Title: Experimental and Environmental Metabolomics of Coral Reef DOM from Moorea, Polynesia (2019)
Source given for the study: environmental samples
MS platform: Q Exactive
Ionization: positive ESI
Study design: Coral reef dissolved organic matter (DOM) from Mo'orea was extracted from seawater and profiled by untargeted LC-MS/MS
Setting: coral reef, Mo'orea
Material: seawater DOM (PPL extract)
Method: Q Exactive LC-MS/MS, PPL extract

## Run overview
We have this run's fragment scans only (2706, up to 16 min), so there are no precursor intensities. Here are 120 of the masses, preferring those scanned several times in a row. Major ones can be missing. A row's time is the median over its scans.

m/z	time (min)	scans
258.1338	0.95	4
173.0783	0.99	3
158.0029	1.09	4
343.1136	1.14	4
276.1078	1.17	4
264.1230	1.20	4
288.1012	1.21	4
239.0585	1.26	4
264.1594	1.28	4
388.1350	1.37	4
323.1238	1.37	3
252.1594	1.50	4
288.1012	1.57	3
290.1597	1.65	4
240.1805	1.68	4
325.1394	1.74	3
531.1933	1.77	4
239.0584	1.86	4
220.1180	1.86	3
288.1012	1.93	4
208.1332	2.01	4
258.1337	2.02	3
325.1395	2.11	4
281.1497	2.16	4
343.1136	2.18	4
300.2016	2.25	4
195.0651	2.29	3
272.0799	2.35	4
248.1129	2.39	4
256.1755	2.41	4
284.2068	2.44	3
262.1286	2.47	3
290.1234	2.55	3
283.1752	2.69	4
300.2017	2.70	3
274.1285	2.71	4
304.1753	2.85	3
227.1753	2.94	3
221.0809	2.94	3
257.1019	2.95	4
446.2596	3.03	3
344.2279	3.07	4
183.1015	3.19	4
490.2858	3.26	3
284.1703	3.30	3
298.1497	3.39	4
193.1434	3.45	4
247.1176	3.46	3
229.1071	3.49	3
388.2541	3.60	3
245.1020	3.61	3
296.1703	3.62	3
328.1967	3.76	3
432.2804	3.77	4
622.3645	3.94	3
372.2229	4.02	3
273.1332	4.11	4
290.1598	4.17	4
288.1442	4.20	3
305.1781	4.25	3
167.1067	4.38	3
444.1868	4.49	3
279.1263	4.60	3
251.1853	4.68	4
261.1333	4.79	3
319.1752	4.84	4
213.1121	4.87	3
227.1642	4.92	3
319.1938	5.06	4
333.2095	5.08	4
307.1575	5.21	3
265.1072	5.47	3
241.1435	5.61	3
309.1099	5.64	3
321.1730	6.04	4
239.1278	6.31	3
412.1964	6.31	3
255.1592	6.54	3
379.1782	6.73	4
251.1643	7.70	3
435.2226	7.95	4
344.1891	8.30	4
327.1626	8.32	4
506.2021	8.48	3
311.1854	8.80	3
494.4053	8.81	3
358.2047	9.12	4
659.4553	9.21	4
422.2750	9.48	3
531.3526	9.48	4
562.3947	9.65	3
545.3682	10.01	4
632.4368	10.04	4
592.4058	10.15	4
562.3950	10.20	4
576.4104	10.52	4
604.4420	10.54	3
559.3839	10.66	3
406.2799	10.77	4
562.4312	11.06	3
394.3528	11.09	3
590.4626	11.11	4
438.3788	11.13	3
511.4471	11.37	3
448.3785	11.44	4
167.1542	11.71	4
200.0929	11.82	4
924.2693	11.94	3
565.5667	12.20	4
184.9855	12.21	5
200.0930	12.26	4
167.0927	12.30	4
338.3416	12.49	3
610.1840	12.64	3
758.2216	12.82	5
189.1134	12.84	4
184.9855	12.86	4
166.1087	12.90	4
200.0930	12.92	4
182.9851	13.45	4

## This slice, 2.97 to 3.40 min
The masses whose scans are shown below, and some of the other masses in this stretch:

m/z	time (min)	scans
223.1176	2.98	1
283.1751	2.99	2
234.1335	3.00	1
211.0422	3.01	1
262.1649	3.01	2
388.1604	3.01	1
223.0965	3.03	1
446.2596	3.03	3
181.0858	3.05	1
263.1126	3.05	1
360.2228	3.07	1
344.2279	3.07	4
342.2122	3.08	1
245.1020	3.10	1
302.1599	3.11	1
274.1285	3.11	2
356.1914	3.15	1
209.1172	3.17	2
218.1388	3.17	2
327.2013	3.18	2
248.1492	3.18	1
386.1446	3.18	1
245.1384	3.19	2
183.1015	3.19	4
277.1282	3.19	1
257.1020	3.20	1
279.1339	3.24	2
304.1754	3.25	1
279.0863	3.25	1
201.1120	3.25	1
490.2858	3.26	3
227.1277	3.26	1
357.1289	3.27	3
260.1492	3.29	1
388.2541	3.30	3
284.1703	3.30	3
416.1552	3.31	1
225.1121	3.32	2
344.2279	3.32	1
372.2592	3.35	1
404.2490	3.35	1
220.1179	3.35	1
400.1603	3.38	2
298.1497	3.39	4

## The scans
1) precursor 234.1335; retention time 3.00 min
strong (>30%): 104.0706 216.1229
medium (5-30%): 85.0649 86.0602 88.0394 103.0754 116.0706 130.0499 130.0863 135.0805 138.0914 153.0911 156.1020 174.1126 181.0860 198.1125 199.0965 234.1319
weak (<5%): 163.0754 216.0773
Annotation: Peaks explained: 216.1229 C10H18NO4+, 104.0706 C4H10NO2+. C10H20NO5+; most likely C10H19NO5 as [M+H]+. No structure assigned. (p = 0.98)

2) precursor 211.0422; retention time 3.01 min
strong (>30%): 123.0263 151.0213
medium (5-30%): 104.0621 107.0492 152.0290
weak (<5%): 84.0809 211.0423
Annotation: Fragment formulas: 151.0213 C8H7OS+, 123.0263 C7H7S+, 107.0492 C7H7O+. Ion formula C10H11O3S+; adduct and structure open. (p = 0.99)

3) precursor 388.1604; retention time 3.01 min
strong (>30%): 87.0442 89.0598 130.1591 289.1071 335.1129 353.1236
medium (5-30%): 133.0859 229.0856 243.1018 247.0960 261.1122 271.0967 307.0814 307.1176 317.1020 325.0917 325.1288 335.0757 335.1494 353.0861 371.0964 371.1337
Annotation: Assigned ions: 353.1236 C17H21O8+, 335.1129 C17H19O7+, 307.1176 C16H19O6+, 289.1071 C16H17O5+, 89.0598 C4H9O2+, 87.0442 C4H7O2+. Ion formula C17H26NO9+; adduct and structure open. (p = 1.00)

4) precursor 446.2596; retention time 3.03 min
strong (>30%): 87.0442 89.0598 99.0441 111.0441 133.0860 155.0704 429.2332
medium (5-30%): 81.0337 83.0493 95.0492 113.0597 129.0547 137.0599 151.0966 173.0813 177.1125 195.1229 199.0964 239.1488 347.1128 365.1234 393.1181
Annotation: Peaks explained: 111.0441 C6H7O2+, 89.0598 C4H9O2+. C18H40NO11+; most likely C18H36O11 as [M+NH4]+. No structure assigned. (p = 0.99) Likely class: Organooxygen compounds.

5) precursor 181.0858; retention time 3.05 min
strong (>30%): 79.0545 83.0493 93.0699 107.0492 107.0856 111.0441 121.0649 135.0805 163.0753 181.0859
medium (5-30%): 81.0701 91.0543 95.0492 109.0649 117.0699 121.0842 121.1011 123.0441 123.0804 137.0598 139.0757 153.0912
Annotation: Peaks explained: 135.0805 C9H11O+, 111.0441 C6H7O2+, 107.0856 C8H11+, 93.0699 C7H9+, 83.0493 C5H7O+, 79.0545 C6H7+. Ion formula C10H13O3+; adduct and structure open. May be an in-source fragment. (p = 1.00)

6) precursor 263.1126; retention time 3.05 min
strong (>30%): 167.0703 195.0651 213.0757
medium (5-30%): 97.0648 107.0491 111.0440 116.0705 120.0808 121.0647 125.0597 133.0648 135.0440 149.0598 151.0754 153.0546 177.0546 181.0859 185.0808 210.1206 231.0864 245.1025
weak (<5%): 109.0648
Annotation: Fragment formulas: 195.0651 C10H11O4+, 167.0703 C9H11O3+. C11H19O7+; most likely C11H18O7 as [M+H]+. No structure assigned. (p = 0.98)

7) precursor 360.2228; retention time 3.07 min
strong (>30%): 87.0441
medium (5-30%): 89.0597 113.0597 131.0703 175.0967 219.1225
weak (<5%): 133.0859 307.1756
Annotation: Ion formula C14H34NO9+; adduct and structure open. Another ion of the same compound would help confirm this. (p = 0.95)

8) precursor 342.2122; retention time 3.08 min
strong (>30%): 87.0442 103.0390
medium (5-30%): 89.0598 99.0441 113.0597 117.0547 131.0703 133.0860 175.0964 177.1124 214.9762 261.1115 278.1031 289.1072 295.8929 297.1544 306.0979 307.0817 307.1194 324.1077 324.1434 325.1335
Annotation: Assigned product ions: 103.0390 C4H7O3+, 89.0598 C4H9O2+, 87.0442 C4H7O2+. C14H32NO8+; most likely C14H28O8 as [M+NH4]+. No structure assigned. (p = 0.94)

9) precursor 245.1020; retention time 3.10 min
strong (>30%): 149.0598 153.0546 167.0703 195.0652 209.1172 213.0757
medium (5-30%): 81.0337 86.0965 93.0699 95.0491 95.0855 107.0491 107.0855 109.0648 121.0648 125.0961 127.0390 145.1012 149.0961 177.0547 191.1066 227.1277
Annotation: Comes out with scan 6, and together they fit one molecule, C11H18O7, as [M+H]+ there and [M+H-H2O]+ here. That would make the ion C11H17O6+.

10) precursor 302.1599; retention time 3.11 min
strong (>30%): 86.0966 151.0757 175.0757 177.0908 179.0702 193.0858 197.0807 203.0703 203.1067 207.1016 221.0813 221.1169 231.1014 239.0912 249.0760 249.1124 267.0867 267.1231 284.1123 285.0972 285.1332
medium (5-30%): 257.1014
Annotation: Fragments: 267.1231 C14H19O5+, 249.1124 C14H17O4+, 239.0912 C12H15O5+. Tentative composition C14H24NO6+. (p = 0.56)

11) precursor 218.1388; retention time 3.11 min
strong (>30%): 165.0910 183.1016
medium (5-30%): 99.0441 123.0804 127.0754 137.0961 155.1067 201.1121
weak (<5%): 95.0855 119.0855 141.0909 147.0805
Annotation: Fragments: 183.1016 C10H15O3+, 165.0910 C10H13O2+, 155.1067 C9H15O2+, 99.0441 C5H7O2+. C10H20NO4+; most likely C10H16O4 as [M+NH4]+. No structure assigned. (p = 0.98).
Ranked candidates for C10H16O4 [M+NH4]+:
  6,9-dioxo-decanoic acid, CC(=O)CCC(=O)CCCCC(=O)O: 0.12
  other: 0.88

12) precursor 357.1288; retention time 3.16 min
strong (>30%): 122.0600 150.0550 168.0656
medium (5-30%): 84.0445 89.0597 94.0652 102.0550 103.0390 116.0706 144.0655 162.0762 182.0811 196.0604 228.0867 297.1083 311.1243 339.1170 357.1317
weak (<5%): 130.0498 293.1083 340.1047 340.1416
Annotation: Fragments: 196.0604 C9H10NO4+, 168.0656 C8H10NO3+, 150.0550 C8H8NO2+, 122.0600 C7H8NO+, 116.0706 C5H10NO2+, 84.0445 C4H6NO+. C15H21N2O8+; most likely C15H20N2O8 as [M+H]+. No structure assigned. (p = 0.96) Likely class: Carboxylic acids and derivatives.

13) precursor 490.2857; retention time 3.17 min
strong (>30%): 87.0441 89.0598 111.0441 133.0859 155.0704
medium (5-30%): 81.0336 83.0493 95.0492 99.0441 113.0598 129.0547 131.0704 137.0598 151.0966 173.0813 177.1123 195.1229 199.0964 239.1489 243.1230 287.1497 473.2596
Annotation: Assigned ions: 155.0704 C8H11O3+, 133.0859 C6H13O3+, 111.0441 C6H7O2+, 89.0598 C4H9O2+. C20H44NO12+; most likely C20H40O12 as [M+NH4]+. No structure assigned. (p = 0.97) Likely class: Organooxygen compounds.

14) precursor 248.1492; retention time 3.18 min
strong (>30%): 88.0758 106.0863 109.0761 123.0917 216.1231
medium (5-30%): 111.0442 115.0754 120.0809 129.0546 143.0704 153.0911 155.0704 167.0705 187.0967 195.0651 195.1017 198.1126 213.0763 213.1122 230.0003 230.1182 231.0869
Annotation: Fragment formulas: 216.1231 C10H18NO4+, 106.0863 C4H12NO2+, 88.0758 C4H10NO+. Tentative composition C11H22NO5+. (p = 0.54)

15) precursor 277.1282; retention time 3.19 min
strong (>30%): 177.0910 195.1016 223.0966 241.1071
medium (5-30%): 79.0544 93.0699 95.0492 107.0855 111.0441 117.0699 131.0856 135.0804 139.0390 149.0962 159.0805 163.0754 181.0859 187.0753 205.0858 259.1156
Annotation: C12H21O7+; most likely C12H20O7 as [M+H]+. No structure assigned. (p = 0.99)

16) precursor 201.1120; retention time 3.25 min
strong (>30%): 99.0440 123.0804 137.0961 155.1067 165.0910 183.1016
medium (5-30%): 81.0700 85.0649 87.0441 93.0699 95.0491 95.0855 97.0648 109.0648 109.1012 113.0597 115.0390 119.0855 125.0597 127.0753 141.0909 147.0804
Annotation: Elutes with scan 11, and the two masses fit one molecule, C10H16O4, as [M+NH4]+ there and [M+H]+ here. That would make the ion C10H17O4+.
Ranked candidates for C10H16O4 [M+H]+:
  6,9-dioxo-decanoic acid, CC(=O)CCC(=O)CCCCC(=O)O: 0.31
  other: 0.69

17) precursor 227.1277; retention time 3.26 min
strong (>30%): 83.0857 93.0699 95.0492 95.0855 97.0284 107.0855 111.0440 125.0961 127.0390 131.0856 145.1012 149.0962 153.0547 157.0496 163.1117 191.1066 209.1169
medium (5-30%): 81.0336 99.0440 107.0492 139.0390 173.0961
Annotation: Fragment formulas: 209.1169 C12H17O3+, 145.1012 C11H13+, 125.0961 C8H13O+. Ion formula C12H19O4+; adduct and structure open. (p = 1.00)

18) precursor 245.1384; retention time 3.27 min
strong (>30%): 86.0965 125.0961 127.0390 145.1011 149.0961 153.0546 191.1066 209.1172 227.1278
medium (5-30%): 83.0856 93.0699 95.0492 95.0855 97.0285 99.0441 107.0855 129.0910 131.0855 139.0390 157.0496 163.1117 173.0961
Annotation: Neutral losses: H2O to 227.1278, 2 H2O to 209.1172, 3 H2O to 191.1066, C6H10O5 to 83.0856. Fragments with one fitting formula: 127.0390 C6H7O3+, 125.0961 C8H13O+, 107.0855 C8H11+, 95.0855 C7H11+, 86.0965 C5H12N+.

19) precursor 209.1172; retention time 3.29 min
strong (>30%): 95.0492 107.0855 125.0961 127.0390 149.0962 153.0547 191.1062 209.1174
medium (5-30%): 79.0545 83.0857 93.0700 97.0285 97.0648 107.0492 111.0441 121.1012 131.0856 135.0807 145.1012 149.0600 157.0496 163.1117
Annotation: Assigned ions: 149.0962 C10H13O+, 125.0961 C8H13O+. Ion formula C12H17O3+; adduct and structure open. (p = 1.00)

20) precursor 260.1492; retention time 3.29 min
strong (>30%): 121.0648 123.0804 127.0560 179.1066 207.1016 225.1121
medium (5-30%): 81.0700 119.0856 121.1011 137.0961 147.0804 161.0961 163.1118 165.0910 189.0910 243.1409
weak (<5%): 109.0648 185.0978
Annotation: Assigned product ions: 225.1121 C12H17O4+, 207.1016 C12H15O3+, 179.1066 C11H15O2+, 147.0804 C10H11O+, 123.0804 C8H11O+, 121.0648 C8H9O+. Tentative composition C12H22NO5+. (p = 0.89)

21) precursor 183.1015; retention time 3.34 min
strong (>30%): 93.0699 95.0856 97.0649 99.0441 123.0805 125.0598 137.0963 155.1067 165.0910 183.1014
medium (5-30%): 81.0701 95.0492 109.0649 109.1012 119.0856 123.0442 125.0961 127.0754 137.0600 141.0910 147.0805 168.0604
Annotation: This mass peaks at the same time as that of scan 11, and together they fit one molecule, C10H16O4, as [M+NH4]+ there and [M+H-H2O]+ here. That would make the ion C10H15O3+.

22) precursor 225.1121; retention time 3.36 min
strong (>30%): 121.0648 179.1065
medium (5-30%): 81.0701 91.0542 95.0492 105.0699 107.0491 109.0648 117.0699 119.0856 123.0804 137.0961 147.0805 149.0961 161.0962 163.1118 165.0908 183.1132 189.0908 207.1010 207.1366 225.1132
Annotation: Fragments: 179.1065 C11H15O2+, 121.0648 C8H9O+. C12H17O4+; most likely C12H16O4 as [M+H]+. No structure assigned. (p = 0.86)

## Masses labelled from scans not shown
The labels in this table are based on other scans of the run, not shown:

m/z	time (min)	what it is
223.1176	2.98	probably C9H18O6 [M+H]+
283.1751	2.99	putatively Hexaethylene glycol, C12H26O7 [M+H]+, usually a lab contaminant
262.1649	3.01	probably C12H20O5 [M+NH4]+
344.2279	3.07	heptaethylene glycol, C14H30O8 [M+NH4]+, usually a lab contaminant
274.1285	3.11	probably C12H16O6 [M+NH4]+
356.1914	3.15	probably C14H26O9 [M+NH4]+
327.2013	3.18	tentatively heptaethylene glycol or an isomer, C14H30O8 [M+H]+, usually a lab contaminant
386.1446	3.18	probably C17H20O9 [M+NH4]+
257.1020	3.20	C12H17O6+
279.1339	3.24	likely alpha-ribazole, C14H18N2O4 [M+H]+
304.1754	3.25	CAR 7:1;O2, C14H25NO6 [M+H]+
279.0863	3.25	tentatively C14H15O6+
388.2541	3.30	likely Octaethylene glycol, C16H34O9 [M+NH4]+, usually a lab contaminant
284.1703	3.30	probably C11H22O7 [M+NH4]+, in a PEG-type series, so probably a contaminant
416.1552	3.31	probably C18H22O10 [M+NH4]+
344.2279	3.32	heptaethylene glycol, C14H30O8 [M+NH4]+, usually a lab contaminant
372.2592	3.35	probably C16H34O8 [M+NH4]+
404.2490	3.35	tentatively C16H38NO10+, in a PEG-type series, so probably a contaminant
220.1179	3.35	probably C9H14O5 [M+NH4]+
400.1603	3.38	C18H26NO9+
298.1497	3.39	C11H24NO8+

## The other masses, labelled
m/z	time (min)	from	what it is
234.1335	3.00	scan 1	probably C10H19NO5 [M+H]+
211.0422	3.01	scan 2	C10H11O3S+
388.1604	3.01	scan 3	C17H26NO9+
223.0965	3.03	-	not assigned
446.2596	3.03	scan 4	probably C18H36O11 [M+NH4]+
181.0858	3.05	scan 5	C10H13O3+
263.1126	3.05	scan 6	probably C11H18O7 [M+H]+
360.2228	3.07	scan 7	probably C14H34NO9+, in a PEG-type series, so probably a contaminant
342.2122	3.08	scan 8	probably C14H28O8 [M+NH4]+
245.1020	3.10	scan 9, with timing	probably [M+H-H2O]+ of the molecule that gives 263.1126 (C11H18O7)
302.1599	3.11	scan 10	tentatively C14H24NO6+
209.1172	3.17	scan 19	C12H17O3+
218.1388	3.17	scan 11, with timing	probably [M+NH4]+ of the molecule that gives 201.1120 (C10H16O4)
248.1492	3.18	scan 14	tentatively C11H22NO5+
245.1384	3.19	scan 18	not assigned
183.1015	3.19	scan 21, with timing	probably [M+H-H2O]+ of the molecule that gives 201.1120 (C10H16O4)
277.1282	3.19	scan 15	probably C12H20O7 [M+H]+
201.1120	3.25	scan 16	probably C10H16O4 [M+H]+
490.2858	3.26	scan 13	probably C20H40O12 [M+NH4]+
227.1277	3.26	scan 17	C12H19O4+
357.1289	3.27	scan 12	probably C15H20N2O8 [M+H]+
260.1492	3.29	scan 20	tentatively C12H22NO5+
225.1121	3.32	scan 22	probably C12H16O4 [M+H]+

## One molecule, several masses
- At 3.05 min, 2 masses probably come from one molecule, C11H18O7: 263.1126 [M+H]+ and 245.1020 [M+H-H2O]+.
- At 3.25 min, 3 masses probably come from one molecule, C10H16O4: 201.1120 [M+H]+, 218.1388 [M+NH4]+ and 183.1015 [M+H-H2O]+.